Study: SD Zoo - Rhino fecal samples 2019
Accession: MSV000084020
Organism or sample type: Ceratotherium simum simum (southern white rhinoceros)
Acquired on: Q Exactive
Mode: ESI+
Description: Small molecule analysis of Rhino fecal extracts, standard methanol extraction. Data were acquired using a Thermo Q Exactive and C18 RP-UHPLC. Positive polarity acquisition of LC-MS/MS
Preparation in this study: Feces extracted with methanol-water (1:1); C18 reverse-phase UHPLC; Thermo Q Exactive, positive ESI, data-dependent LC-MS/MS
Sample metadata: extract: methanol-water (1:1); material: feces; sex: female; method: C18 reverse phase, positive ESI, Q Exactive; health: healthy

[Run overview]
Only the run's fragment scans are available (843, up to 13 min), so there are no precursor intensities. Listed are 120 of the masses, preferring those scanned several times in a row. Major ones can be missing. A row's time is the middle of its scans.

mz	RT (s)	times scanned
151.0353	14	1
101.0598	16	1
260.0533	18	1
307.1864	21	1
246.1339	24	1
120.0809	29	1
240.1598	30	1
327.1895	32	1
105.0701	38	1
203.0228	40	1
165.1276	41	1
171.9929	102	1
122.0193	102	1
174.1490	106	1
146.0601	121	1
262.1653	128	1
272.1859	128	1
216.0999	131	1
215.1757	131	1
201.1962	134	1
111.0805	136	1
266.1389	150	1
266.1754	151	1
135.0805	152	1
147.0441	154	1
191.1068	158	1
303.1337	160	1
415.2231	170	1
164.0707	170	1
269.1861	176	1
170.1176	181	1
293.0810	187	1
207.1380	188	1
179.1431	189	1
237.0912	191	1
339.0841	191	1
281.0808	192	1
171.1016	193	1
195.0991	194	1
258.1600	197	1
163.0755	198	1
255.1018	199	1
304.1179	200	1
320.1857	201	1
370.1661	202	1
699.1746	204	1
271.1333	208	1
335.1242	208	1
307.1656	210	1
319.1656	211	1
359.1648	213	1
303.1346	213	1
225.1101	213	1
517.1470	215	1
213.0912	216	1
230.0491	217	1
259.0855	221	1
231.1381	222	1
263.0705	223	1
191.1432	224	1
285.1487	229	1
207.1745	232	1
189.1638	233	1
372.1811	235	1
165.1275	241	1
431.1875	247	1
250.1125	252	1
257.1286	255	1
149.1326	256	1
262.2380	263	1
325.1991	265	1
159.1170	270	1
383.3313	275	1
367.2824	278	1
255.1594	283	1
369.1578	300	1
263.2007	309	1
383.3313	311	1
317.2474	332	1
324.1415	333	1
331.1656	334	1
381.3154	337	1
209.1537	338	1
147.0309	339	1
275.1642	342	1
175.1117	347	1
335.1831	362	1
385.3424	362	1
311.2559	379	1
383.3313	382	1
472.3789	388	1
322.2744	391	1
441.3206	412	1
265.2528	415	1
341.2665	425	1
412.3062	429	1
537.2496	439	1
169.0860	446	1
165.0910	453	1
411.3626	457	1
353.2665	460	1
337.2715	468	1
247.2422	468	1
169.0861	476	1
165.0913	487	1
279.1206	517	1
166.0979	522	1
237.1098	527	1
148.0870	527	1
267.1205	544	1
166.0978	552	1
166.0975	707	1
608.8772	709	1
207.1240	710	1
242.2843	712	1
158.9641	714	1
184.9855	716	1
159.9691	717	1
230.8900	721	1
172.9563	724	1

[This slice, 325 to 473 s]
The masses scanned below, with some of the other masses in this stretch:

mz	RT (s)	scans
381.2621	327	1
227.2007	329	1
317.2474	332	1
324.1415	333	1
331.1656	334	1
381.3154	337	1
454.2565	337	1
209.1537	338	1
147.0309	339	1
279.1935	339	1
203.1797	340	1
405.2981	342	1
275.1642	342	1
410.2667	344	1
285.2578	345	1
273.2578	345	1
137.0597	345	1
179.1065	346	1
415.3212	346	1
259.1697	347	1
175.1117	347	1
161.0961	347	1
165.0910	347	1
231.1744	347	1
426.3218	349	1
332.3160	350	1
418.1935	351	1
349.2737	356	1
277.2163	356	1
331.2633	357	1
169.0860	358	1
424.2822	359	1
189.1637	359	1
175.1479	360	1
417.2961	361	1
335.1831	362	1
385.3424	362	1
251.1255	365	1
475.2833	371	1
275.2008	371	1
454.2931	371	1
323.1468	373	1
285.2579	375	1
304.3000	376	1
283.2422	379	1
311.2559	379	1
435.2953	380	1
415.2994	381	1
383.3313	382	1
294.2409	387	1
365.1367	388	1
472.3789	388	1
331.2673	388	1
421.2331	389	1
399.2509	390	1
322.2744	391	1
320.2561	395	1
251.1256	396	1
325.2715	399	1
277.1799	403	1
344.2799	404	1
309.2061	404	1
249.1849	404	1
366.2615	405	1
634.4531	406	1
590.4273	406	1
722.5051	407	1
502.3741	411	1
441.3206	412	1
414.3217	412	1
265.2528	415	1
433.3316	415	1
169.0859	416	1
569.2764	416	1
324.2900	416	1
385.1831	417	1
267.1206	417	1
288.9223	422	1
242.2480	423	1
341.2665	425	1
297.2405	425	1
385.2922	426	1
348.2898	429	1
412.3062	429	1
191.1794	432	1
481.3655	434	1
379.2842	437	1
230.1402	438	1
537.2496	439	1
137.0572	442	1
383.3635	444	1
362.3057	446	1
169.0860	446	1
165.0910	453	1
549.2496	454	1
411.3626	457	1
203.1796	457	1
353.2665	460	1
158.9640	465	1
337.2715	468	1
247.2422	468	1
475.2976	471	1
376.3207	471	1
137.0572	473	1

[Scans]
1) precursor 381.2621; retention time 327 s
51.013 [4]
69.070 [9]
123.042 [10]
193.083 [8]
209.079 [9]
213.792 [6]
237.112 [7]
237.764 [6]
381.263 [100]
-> Ion formula probably C20H38NaO5+. This ion alone may not settle the call.
Fragment ions:
- 381.263 C20H38NaO5+ precursor
- 209.079 C9H14NaO4+
- 193.083 C9H14NaO3+
- 123.042 C5H8NaO2+
- 69.070 C5H9+

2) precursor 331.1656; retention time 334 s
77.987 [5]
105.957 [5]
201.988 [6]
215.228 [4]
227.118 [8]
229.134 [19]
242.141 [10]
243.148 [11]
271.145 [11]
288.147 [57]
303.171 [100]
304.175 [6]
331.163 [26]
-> Ion formula probably C18H23N2O4+.
Fragment ions:
- 331.163 C18H23N2O4+ precursor
- 303.171 C17H23N2O3+
- 288.147 C16H20N2O3+•
- 271.145 C16H19N2O2+
- 242.141 C15H18N2O+•
- 229.134 C14H17N2O+
- 227.118 C14H15N2O+

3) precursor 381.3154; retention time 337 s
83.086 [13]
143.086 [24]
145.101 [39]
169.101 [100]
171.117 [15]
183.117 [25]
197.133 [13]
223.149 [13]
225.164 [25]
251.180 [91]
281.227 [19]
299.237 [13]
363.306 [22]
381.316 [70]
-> Composition C27H41O+; not identified further.
Fragment ions:
- 381.316 C27H41O+ precursor
- 363.306 C27H39+
- 299.237 C21H31O+
- 281.227 C21H29+
- 251.180 C19H23+
- 225.164 C17H21+
- 223.149 C17H19+
- 197.133 C15H17+
- 183.117 C14H15+
- 171.117 C13H15+
- 169.101 C13H13+
- 145.101 C11H13+
- 143.086 C11H11+
- 83.086 C6H11+

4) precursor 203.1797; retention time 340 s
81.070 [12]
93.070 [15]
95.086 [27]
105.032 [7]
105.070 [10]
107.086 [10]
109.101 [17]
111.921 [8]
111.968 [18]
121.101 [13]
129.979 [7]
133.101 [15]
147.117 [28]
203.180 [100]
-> Composition C15H23+; not identified further.
Fragment ions:
- 203.180 C15H23+ precursor
- 147.117 C11H15+
- 133.101 C10H13+
- 121.101 C9H13+
- 109.101 C8H13+
- 107.086 C8H11+
- 105.070 C8H9+
- 95.086 C7H11+
- 93.070 C7H9+
- 81.070 C6H9+

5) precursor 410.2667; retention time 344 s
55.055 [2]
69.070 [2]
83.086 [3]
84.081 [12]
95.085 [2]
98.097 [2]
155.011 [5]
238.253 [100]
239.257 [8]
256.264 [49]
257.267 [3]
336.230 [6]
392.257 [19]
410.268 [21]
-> Lipid LPE O-14:1 (C19H40NO6P, [M+H]+); chains and positions are not fixed.
Fragment ions:
- 410.268 C19H41NO6P+ precursor
- 392.257 C19H39NO5P+
- 336.230 C16H35NO4P+
- 256.264 C16H34NO+
- 238.253 C16H32N+
- 155.011 C3H8O5P+
- 84.081 C5H10N+

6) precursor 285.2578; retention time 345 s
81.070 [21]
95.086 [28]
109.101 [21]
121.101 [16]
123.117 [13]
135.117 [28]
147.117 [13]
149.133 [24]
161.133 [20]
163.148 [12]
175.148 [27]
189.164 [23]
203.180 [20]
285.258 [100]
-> Composition C21H33+; not identified further. Class: Steroids and steroid derivatives.
Candidates, with the chance of each:
- pregnanediol, CC(O)C1CCC2C3CCC4CC(O)CCC4(C)C3CCC12C as [M+H-2H2O]+: 41%
- 5alpha-pregnene-3beta-ol, C=CC1CCC2C3CCC4CC(O)CCC4(C)C3CCC12C as [M+H-H2O]+: 4%
- something else: 55%
Fragment ions:
- 285.258 C21H33+ precursor
- 203.180 C15H23+
- 189.164 C14H21+
- 175.148 C13H19+
- 163.148 C12H19+
- 161.133 C12H17+
- 149.133 C11H17+
- 147.117 C11H15+
- 135.117 C10H15+
- 123.117 C9H15+
- 121.101 C9H13+
- 109.101 C8H13+
- 95.086 C7H11+
- 81.070 C6H9+

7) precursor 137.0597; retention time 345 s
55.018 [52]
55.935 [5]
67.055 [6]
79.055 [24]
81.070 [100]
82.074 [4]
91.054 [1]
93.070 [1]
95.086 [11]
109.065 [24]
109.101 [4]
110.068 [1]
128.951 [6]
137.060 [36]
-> Composition C8H9O2+; not identified further.
Fragment ions:
- 137.060 C8H9O2+ precursor
- 109.065 C7H9O+
- 81.070 C6H9+
- 79.055 C6H7+
- 67.055 C5H7+
- 55.018 C3H3O+

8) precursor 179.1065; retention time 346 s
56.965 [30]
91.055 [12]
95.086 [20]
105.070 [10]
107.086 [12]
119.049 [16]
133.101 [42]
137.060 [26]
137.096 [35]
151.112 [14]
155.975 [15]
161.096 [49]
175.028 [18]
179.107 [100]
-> Composition C11H15O2+; not identified further.
Fragment ions:
- 179.107 C11H15O2+ precursor
- 161.096 C11H13O+
- 151.112 C10H15O+
- 137.096 C9H13O+
- 137.060 C8H9O2+
- 133.101 C10H13+
- 119.049 C8H7O+
- 107.086 C8H11+
- 105.070 C8H9+
- 95.086 C7H11+
- 91.055 C7H7+

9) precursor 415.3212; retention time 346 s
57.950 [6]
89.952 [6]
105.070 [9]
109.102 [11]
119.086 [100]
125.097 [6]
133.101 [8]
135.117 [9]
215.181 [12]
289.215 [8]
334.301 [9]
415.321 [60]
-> Composition C27H43O3+; not identified further.
Fragment ions:
- 415.321 C27H43O3+ precursor
- 215.181 C16H23+
- 135.117 C10H15+
- 133.101 C10H13+
- 125.097 C8H13O+
- 119.086 C9H11+
- 109.102 C8H13+
- 105.070 C8H9+

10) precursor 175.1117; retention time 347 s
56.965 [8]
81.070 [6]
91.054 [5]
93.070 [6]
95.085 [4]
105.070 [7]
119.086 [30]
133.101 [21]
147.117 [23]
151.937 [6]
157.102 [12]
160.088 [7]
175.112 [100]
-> Composition C12H15O+; not identified further.
Fragment ions:
- 175.112 C12H15O+ precursor
- 160.088 C11H12O+•
- 157.102 C12H13+
- 147.117 C11H15+
- 133.101 C10H13+
- 119.086 C9H11+
- 105.070 C8H9+
- 95.085 C7H11+
- 93.070 C7H9+
- 91.054 C7H7+
- 81.070 C6H9+

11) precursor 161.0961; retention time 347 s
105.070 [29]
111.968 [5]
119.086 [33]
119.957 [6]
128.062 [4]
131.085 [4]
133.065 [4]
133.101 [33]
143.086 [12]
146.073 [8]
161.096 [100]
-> Composition C11H13O+; not identified further.
Fragment ions:
- 161.096 C11H13O+ precursor
- 146.073 C10H10O+•
- 143.086 C11H11+
- 133.101 C10H13+
- 133.065 C9H9O+
- 131.085 C10H11+
- 128.062 C10H8+•
- 119.086 C9H11+
- 105.070 C8H9+

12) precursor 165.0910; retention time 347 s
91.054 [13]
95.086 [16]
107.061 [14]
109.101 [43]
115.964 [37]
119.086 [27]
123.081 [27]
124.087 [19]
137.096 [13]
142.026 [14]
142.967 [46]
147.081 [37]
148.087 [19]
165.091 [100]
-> C10H13O2+; most likely C10H12O2 as [M+H]+. No structure assigned.

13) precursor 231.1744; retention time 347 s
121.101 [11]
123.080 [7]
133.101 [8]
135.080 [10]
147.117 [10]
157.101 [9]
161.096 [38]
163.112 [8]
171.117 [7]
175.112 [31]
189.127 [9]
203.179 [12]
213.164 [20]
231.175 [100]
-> Composition C16H23O+; not identified further.
Fragment ions:
- 231.175 C16H23O+ precursor
- 213.164 C16H21+
- 203.179 C15H23+
- 189.127 C13H17O+
- 175.112 C12H15O+
- 171.117 C13H15+
- 163.112 C11H15O+
- 161.096 C11H13O+
- 157.101 C12H13+
- 147.117 C11H15+
- 135.080 C9H11O+
- 133.101 C10H13+
- 123.080 C8H11O+
- 121.101 C9H13+

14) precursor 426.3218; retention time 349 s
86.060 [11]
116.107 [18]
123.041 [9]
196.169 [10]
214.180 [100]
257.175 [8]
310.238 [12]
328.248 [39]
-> Formula only (level 4): ion C24H44NO5+; adduct uncertain.
Fragment ions:
- 328.248 C18H34NO4+
- 310.238 C18H32NO3+
- 257.175 C14H25O4+
- 214.180 C12H24NO2+
- 196.169 C12H22NO+
- 116.107 C6H14NO+
- 86.060 C4H8NO+

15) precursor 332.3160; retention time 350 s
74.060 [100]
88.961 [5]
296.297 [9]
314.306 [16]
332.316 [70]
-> C19H42NO3+; most likely C19H41NO3 as [M+H]+. No structure assigned.
Candidates for C19H41NO3 [M+H]+, with the chance of each:
- 2-(methylamino)octadecane-1,3,4-triol, CCCCCCCCCCCCCCC(O)C(O)C(CO)NC: 16%
- something else: 84%
Fragment ions:
- 332.316 C19H42NO3+ precursor
- 314.306 C19H40NO2+
- 74.060 C3H8NO+

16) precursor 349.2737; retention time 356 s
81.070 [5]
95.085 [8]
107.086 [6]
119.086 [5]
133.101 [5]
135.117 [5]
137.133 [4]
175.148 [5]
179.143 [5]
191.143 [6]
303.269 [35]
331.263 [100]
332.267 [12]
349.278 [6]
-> Composition C22H37O3+; not identified further.
Candidates for C22H36O3 [M+H]+, with the chance of each:
- CC=Cc1oc(CCCCCCCCCCCCC(=O)O)c(C)c1C (in silico): 6%
- CCCC=Cc1oc(CCCCCCCCCCC(=O)O)c(C)c1C: 6%
- something else: 88%
Fragment ions:
- 349.278 C22H37O3+ precursor
- 331.263 C22H35O2+
- 303.269 C21H35O+
- 191.143 C13H19O+
- 179.143 C12H19O+
- 175.148 C13H19+
- 137.133 C10H17+
- 135.117 C10H15+
- 133.101 C10H13+
- 119.086 C9H11+
- 107.086 C8H11+
- 95.085 C7H11+
- 81.070 C6H9+

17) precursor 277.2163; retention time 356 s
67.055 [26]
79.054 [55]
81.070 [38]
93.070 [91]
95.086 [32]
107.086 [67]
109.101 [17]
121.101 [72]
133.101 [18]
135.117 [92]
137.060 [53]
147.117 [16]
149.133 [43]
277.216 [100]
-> Composition C18H29O2+; not identified further.
Fragment ions:
- 277.216 C18H29O2+ precursor
- 149.133 C11H17+
- 147.117 C11H15+
- 137.060 C8H9O2+
- 135.117 C10H15+
- 133.101 C10H13+
- 121.101 C9H13+
- 109.101 C8H13+
- 107.086 C8H11+
- 95.086 C7H11+
- 93.070 C7H9+
- 81.070 C6H9+
- 79.054 C6H7+
- 67.055 C5H7+

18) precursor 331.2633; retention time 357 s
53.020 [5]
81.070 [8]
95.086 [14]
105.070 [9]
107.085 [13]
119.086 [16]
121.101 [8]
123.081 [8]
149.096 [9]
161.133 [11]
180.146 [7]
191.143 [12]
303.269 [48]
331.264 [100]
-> Composition C22H35O2+; not identified further.
Fragment ions:
- 331.264 C22H35O2+ precursor
- 303.269 C21H35O+
- 191.143 C13H19O+
- 161.133 C12H17+
- 149.096 C10H13O+
- 123.081 C8H11O+
- 121.101 C9H13+
- 119.086 C9H11+
- 107.085 C8H11+
- 105.070 C8H9+
- 95.086 C7H11+
- 81.070 C6H9+

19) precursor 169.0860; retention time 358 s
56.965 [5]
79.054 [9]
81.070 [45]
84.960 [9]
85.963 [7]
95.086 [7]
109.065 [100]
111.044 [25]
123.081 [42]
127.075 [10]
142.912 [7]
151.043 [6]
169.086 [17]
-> C9H13O3+; most likely C9H12O3 as [M+H]+. No structure assigned.
Candidates for C9H12O3 [M+H]+, with the chance of each:
- 3-methyl-2-(3-oxobutyl)-2H-furan-5-one, CC(=O)CCC1OC(=O)C=C1C: 18%
- 3,5-dimethyl-5-(2-oxopropyl)furan-2-one, CC(=O)CC1(C)C=C(C)C(=O)O1: 14%
- CC(=O)CCC1=C(C)COC1=O (in silico): 7%
- CC(=O)CC1OC(=O)C(C)=C1C (in silico): 3%
- something else: 58%
Fragment ions:
- 169.086 C9H13O3+ precursor
- 127.075 C7H11O2+
- 123.081 C8H11O+
- 111.044 C6H7O2+
- 109.065 C7H9O+
- 95.086 C7H11+
- 81.070 C6H9+
- 79.054 C6H7+

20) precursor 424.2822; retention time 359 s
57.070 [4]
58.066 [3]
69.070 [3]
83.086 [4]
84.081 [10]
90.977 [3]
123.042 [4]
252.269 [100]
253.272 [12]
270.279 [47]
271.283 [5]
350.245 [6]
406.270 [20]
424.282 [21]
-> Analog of LPE O-16:1; mass difference -14.0157, -CH2. (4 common, 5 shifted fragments) That gives C20H42NO6P ([M+H]+). Suggests one CH2 fewer (demethylated form or lower homolog). The scaffold is a hypothesis.
Fragment ions:
- 424.282 C20H43NO6P+ precursor
- 350.245 C17H37NO4P+
- 270.279 C17H36NO+
- 252.269 C17H34N+
- 84.081 C5H10N+
- 83.086 C6H11+
- 69.070 C5H9+

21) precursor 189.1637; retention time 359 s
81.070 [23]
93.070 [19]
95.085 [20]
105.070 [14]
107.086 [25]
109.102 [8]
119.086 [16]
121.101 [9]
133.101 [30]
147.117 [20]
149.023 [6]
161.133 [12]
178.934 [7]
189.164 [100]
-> Composition C14H21+; not identified further.
Fragment ions:
- 189.164 C14H21+ precursor
- 161.133 C12H17+
- 147.117 C11H15+
- 133.101 C10H13+
- 121.101 C9H13+
- 119.086 C9H11+
- 109.102 C8H13+
- 107.086 C8H11+
- 105.070 C8H9+
- 95.085 C7H11+
- 93.070 C7H9+
- 81.070 C6H9+

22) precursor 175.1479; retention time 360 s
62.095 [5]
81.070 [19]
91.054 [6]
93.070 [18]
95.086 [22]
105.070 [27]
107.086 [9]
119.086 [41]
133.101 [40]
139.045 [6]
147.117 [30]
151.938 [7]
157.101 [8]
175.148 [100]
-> Composition C13H19+; not identified further.
Candidates for C13H20O [M+H-H2O]+, with the chance of each:
- 2,5,5-trimethyl-1,3,6,7-tetrahydronaphthalen-2-ol, CC1(O)CC=C2C(=CCCC2(C)C)C1: 12%
- CC1=CC2=CC(O)CC(C)(C)C2CC1 (in silico): 3%
- something else: 85%
Fragment ions:
- 175.148 C13H19+ precursor
- 147.117 C11H15+
- 133.101 C10H13+
- 119.086 C9H11+
- 107.086 C8H11+
- 105.070 C8H9+
- 95.086 C7H11+
- 93.070 C7H9+
- 91.054 C7H7+
- 81.070 C6H9+

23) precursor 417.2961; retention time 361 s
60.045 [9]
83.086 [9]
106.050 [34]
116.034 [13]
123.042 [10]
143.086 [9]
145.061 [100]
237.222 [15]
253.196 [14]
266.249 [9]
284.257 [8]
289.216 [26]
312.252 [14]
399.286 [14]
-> C21H41N2O6+; most likely C21H40N2O6 as [M+H]+. No structure assigned. Class: Carboxylic acids and derivatives.
Candidates for C21H40N2O6 [M+H]+, with the chance of each:
- CCCCCCCCCCCCCC(O)CC(=O)NCC(=O)NC(CO)C(=O)O (in silico): 15%
- CC(C)CCCCCCCCCCC(O)CC(=O)NCC(=O)NC(CO)C(=O)O (in silico): 6%
- something else: 79%
Fragment ions:
- 399.286 C21H39N2O5+
- 289.216 C19H29O2+
- 266.249 C17H32NO+
- 237.222 C16H29O+
- 145.061 C5H9N2O3+
- 143.086 C11H11+
- 116.034 C4H6NO3+
- 106.050 C3H8NO3+
- 83.086 C6H11+
- 60.045 C2H6NO+

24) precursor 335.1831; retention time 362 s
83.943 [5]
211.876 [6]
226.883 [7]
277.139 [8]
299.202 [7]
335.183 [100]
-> Ion formula probably C17H28NaO5+.

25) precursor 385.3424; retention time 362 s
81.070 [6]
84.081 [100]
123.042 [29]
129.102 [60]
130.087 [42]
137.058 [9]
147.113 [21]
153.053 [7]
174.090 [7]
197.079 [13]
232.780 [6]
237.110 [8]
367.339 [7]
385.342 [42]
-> [M+H]+ of C22H44N2O3; probably Lys-C16:0, CCCCCCCCCCCCCCCC(=O)NC(CCCCN)C(=O)O or a near isomer.
Fragment ions:
- 385.342 C22H45N2O3+ precursor
- 147.113 C6H15N2O2+
- 130.087 C6H12NO2+
- 129.102 C6H13N2O+
- 84.081 C5H10N+
- 81.070 C6H9+

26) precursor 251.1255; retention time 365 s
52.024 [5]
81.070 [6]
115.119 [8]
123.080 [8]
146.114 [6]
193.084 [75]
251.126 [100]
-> Composition C12H20NaO4+; not identified further.
Fragment ions:
- 251.126 C12H20NaO4+ precursor
- 193.084 C9H14NaO3+
- 123.080 C8H11O+
- 81.070 C6H9+

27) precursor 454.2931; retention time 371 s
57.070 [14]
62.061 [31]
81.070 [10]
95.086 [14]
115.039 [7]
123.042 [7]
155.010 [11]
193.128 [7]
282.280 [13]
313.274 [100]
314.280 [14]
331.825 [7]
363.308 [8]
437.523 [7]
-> [M+H]+ of LPE 16:0, C21H44NO7P (rule-based lipid annotation). The spectrum gives chain length, not branching or attachment site.
Fragment ions:
- 313.274 C19H37O3+
- 282.280 C18H36NO+
- 155.010 C3H8O5P+
- 115.039 C5H7O3+
- 95.086 C7H11+
- 81.070 C6H9+
- 62.061 C2H8NO+
- 57.070 C4H9+

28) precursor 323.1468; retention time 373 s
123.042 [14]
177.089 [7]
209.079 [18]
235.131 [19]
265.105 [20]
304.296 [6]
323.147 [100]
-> C15H24NaO6+; most likely C15H24O6 as [M+Na]+. No structure assigned.
Fragment ions:
- 323.147 C15H24NaO6+ precursor
- 265.105 C12H18NaO5+
- 235.131 C12H20NaO3+
- 209.079 C9H14NaO4+
- 177.089 C9H14NaO2+
- 123.042 C5H8NaO2+

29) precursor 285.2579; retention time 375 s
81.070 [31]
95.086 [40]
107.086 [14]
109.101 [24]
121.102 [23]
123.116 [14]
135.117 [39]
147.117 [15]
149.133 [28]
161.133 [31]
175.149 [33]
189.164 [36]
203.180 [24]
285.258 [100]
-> Composition C21H33+; not identified further. Class: Steroids and steroid derivatives.
Candidates, with the chance of each:
- pregnanediol, CC(O)C1CCC2C3CCC4CC(O)CCC4(C)C3CCC12C as [M+H-2H2O]+: 23%
- 5alpha-pregnene-3beta-ol, C=CC1CCC2C3CCC4CC(O)CCC4(C)C3CCC12C as [M+H-H2O]+: 4%
- something else: 73%
Fragment ions:
- 285.258 C21H33+ precursor
- 203.180 C15H23+
- 189.164 C14H21+
- 175.149 C13H19+
- 161.133 C12H17+
- 149.133 C11H17+
- 147.117 C11H15+
- 135.117 C10H15+
- 123.116 C9H15+
- 121.102 C9H13+
- 109.101 C8H13+
- 107.086 C8H11+
- 95.086 C7H11+
- 81.070 C6H9+

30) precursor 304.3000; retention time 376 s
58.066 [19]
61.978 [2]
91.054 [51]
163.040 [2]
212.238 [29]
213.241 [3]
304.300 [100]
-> Composition C21H38N+; not identified further. Class: Benzene and substituted derivatives.
Fragment ions:
- 304.300 C21H38N+ precursor
- 212.238 C14H30N+
- 91.054 C7H7+
- 58.066 C3H8N+

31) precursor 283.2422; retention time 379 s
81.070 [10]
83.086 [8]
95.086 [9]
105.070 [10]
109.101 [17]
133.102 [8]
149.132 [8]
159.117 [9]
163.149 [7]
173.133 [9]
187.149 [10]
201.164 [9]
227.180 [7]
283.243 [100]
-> Composition C21H31+; not identified further.
Candidates for C21H34O2 [M+H-2H2O]+, with the chance of each:
- C=CC1CCC2C3C(O)CC4CC(O)CCC4(C)C3CCC12C: 15%
- C=CC1CCC2C3CCC4CC(O)CCC4(C)C3CC(O)C12C: 9%
- something else: 76%
Fragment ions:
- 283.243 C21H31+ precursor
- 227.180 C17H23+
- 201.164 C15H21+
- 187.149 C14H19+
- 173.133 C13H17+
- 163.149 C12H19+
- 159.117 C12H15+
- 149.132 C11H17+
- 133.102 C10H13+
- 109.101 C8H13+
- 105.070 C8H9+
- 95.086 C7H11+
- 83.086 C6H11+
- 81.070 C6H9+

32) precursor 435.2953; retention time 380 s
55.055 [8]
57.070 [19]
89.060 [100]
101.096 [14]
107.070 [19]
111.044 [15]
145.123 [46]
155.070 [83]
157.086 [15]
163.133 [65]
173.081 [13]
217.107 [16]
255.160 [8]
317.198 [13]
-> Bis[2-(2-butoxyethoxy)ethyl] hexandioate, C22H42O8, [M+H]+, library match (level 2). SMILES CCCCOCCOCCOC(=O)CCCCC(=O)OCCOCCOCCCC.
Fragment ions:
- 217.107 C10H17O5+
- 173.081 C8H13O4+
- 163.133 C8H19O3+
- 157.086 C8H13O3+
- 155.070 C8H11O3+
- 145.123 C8H17O2+
- 111.044 C6H7O2+
- 107.070 C4H11O3+
- 101.096 C6H13O+
- 89.060 C4H9O2+
- 57.070 C4H9+
- 55.055 C4H7+

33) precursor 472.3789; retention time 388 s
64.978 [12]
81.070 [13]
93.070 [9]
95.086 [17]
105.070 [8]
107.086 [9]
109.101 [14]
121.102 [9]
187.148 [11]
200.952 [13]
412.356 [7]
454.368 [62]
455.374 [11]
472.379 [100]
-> Composition C30H50NO3+; not identified further.
Fragment ions:
- 472.379 C30H50NO3+ precursor
- 454.368 C30H48NO2+
- 187.148 C14H19+
- 121.102 C9H13+
- 109.101 C8H13+
- 107.086 C8H11+
- 105.070 C8H9+
- 95.086 C7H11+
- 93.070 C7H9+
- 81.070 C6H9+

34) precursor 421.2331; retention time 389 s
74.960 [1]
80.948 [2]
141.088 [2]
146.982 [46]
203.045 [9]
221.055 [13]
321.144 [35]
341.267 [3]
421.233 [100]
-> C18H39NaO7P+; most likely C18H39O7P as [M+Na]+. No structure assigned. Class: Organic phosphoric acids and derivatives.
Candidates for C18H39O7P [M+Na]+, with the chance of each:
- Tri(butoxyethyl)phosphate, CCCCOCCOP(=O)(OCCOCCCC)OCCOCCCC: 17%
- something else: 83%
Fragment ions:
- 421.233 C18H39NaO7P+ precursor
- 341.267 C18H38NaO4+
- 321.144 C12H27NaO6P+
- 221.055 C6H15NaO5P+
- 203.045 C6H13NaO4P+
- 146.982 C2H5NaO4P+

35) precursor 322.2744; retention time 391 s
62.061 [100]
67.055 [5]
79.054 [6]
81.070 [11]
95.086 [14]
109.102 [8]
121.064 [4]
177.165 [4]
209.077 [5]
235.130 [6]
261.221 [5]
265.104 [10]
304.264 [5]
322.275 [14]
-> Fragments are those of a N-acylethanolamine. Mass fits NAE 18:3, C20H35NO2, as [M+H]+.
Fragment ions:
- 322.275 C20H36NO2+ precursor
- 304.264 C20H34NO+
- 261.221 C18H29O+
- 121.064 C8H9O+
- 109.102 C8H13+
- 95.086 C7H11+
- 81.070 C6H9+
- 79.054 C6H7+
- 67.055 C5H7+
- 62.061 C2H8NO+

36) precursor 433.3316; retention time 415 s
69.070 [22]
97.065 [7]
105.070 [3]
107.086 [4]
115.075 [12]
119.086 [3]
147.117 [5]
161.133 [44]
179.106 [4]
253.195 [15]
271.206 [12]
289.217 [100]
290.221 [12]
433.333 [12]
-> C27H45O4+; most likely C27H44O4 as [M+H]+. No structure assigned. Class: Prenol lipids.
Fragment ions:
- 433.333 C27H45O4+ precursor
- 289.217 C19H29O2+
- 271.206 C19H27O+
- 161.133 C12H17+
- 147.117 C11H15+
- 115.075 C6H11O2+
- 97.065 C6H9O+
- 69.070 C5H9+

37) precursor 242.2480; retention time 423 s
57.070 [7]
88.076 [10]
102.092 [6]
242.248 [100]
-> C15H32NO+; most likely C15H31NO as [M+H]+. No structure assigned.
Candidates for C15H31NO [M+H]+, with the chance of each:
- N-tridecylacetamide, CCCCCCCCCCCCCNC(C)=O: 35%
- 4-undecylmorpholine, CCCCCCCCCCCN1CCOCC1: 12%
- Pentadecanamide, CCCCCCCCCCCCCCC(N)=O: 11%
- N-undecylbutanamide, CCCCCCCCCCCNC(=O)CCC: 4%
- something else: 38%
Fragment ions:
- 242.248 C15H32NO+ precursor
- 102.092 C5H12NO+
- 88.076 C4H10NO+
- 57.070 C4H9+

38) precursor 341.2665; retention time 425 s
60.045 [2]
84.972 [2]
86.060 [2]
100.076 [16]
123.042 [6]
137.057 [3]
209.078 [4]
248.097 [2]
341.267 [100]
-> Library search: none. No formula scored well. Fragments with one fitting formula: 100.076 C5H10NO+, 86.060 C4H8NO+, 60.045 C2H6NO+.

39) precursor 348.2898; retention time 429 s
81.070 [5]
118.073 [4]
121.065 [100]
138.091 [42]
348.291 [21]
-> Composition C22H38NO2+; not identified further. Class: Phenols.
Fragment ions:
- 348.291 C22H38NO2+ precursor
- 138.091 C8H12NO+
- 121.065 C8H9O+
- 81.070 C6H9+

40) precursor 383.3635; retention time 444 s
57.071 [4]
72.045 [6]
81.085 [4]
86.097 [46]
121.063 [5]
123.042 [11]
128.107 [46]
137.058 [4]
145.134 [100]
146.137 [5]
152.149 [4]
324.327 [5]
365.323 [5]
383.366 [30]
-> C23H47N2O2+; most likely C23H46N2O2 as [M+H]+. No structure assigned.
Candidates for C23H46N2O2 [M+H]+, with the chance of each:
- CCCCCCCCCCCCCCCC(=O)NCCCCCNC(C)=O (in silico): 19%
- something else: 81%
Fragment ions:
- 383.366 C23H47N2O2+ precursor
- 324.327 C21H42NO+
- 145.134 C7H17N2O+
- 128.107 C7H14NO+
- 86.097 C5H12N+
- 72.045 C3H6NO+

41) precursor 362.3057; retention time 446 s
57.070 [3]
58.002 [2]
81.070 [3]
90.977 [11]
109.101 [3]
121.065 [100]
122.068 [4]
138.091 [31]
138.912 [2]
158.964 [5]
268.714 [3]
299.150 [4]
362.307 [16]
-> Composition C23H40NO2+; not identified further.
Fragment ions:
- 362.307 C23H40NO2+ precursor
- 138.091 C8H12NO+
- 121.065 C8H9O+

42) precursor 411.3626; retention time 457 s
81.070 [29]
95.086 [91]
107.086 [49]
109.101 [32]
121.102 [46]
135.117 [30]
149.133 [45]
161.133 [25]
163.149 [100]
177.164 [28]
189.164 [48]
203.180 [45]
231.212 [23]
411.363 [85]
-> Composition C29H47O+; not identified further. Class: Prenol lipids.
Fragment ions:
- 411.363 C29H47O+ precursor
- 231.212 C17H27+
- 203.180 C15H23+
- 189.164 C14H21+
- 177.164 C13H21+
- 163.149 C12H19+
- 161.133 C12H17+
- 149.133 C11H17+
- 135.117 C10H15+
- 121.102 C9H13+
- 109.101 C8H13+
- 107.086 C8H11+
- 95.086 C7H11+
- 81.070 C6H9+

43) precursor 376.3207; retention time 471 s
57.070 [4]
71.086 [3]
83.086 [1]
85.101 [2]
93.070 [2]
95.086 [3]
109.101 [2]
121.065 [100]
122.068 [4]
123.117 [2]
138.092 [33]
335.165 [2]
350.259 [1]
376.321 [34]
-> [M+H]+ of C24H41NO2; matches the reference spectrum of CCCCCCCCCCCCCCCC(=O)NCCc1ccc(O)cc1. The spectrum does not separate it from N-(3-Methoxybenzyl)palmitamide.
Fragment ions:
- 376.321 C24H42NO2+ precursor
- 138.092 C8H12NO+
- 121.065 C8H9O+
- 83.086 C6H11+
- 71.086 C5H11+
- 57.070 C4H9+

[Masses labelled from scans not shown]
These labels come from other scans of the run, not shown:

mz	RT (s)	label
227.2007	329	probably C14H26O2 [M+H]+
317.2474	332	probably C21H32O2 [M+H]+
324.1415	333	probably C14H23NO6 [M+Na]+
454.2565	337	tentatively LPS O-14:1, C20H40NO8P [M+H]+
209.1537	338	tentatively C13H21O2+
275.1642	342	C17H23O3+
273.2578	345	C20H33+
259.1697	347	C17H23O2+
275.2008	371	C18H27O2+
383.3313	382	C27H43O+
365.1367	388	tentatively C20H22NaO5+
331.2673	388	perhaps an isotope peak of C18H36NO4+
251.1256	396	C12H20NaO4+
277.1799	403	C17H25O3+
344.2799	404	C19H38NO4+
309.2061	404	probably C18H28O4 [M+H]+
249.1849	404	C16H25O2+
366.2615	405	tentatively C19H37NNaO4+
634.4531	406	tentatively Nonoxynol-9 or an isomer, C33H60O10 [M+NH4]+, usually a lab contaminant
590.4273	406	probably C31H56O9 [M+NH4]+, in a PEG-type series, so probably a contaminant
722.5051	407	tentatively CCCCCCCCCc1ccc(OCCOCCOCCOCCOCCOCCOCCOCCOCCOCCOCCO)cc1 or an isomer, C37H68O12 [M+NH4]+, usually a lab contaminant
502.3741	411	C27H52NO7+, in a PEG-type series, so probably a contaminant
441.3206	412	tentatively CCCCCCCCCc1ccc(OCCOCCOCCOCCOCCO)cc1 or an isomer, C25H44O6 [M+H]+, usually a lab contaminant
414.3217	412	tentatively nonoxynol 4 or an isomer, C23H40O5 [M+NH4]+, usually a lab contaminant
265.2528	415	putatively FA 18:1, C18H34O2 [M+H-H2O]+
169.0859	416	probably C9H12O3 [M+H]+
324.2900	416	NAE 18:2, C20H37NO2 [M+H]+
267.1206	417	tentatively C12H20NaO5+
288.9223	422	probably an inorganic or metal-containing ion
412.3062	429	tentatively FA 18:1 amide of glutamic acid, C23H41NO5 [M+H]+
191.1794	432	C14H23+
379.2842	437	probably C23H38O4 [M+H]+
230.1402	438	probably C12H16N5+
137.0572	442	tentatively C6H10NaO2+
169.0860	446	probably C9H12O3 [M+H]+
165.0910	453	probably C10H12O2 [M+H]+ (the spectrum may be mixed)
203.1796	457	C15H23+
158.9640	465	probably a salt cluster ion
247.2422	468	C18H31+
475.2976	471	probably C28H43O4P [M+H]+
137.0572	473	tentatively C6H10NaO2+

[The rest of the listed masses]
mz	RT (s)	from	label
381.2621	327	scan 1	tentatively C20H38NaO5+
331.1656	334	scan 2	tentatively C18H23N2O4+
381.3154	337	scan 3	C27H41O+
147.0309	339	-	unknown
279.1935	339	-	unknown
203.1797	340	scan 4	C15H23+
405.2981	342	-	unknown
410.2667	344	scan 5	LPE O-14:1, C19H40NO6P [M+H]+
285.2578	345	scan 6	C21H33+
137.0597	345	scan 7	C8H9O2+
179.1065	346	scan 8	C11H15O2+
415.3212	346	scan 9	C27H43O3+
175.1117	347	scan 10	C12H15O+
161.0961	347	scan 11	C11H13O+
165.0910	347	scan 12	probably C10H12O2 [M+H]+
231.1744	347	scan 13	C16H23O+
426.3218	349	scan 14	C24H44NO5+
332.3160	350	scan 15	probably C19H41NO3 [M+H]+
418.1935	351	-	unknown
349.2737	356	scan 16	C22H37O3+
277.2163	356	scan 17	C18H29O2+
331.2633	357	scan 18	C22H35O2+
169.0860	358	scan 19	probably C9H12O3 [M+H]+
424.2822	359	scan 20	probably C20H42NO6P [M+H]+
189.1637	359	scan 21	C14H21+
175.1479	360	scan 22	C13H19+
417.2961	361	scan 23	probably C21H40N2O6 [M+H]+
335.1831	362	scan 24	tentatively C17H28NaO5+
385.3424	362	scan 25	likely Lys-C16:0 or an isomer, C22H44N2O3 [M+H]+
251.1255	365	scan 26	C12H20NaO4+
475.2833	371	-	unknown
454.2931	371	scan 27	LPE 16:0, C21H44NO7P [M+H]+
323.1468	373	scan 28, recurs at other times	probably C15H24O6 [M+Na]+ (perhaps background, or a peak's tail)
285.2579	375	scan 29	C21H33+
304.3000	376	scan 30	C21H38N+
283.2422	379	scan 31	C21H31+
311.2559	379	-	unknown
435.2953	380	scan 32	putatively Bis[2-(2-butoxyethoxy)ethyl] hexandioate, C22H42O8 [M+H]+, usually a lab contaminant
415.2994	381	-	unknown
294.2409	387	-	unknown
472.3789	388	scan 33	C30H50NO3+
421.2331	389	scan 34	probably C18H39O7P [M+Na]+
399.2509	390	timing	probably [M+H]+ of the molecule that gives 421.2331 (C18H39O7P)
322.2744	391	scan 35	NAE 18:3, C20H35NO2 [M+H]+
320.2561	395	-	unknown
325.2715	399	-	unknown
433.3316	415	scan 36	probably C27H44O4 [M+H]+
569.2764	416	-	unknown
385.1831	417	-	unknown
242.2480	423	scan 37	probably C15H31NO [M+H]+
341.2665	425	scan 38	unknown
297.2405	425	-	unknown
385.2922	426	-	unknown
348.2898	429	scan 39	C22H38NO2+
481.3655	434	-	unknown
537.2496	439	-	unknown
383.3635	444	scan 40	probably C23H46N2O2 [M+H]+
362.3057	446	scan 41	C23H40NO2+
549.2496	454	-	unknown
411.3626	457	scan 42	C29H47O+
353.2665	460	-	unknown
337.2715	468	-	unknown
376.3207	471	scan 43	putatively CCCCCCCCCCCCCCCC(=O)NCCc1ccc(O)cc1 or an isomer, C24H41NO2 [M+H]+

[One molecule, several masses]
- At 389 s, 2 masses probably come from one molecule, C18H39O7P: 421.2331 [M+Na]+ and 399.2509 [M+H]+.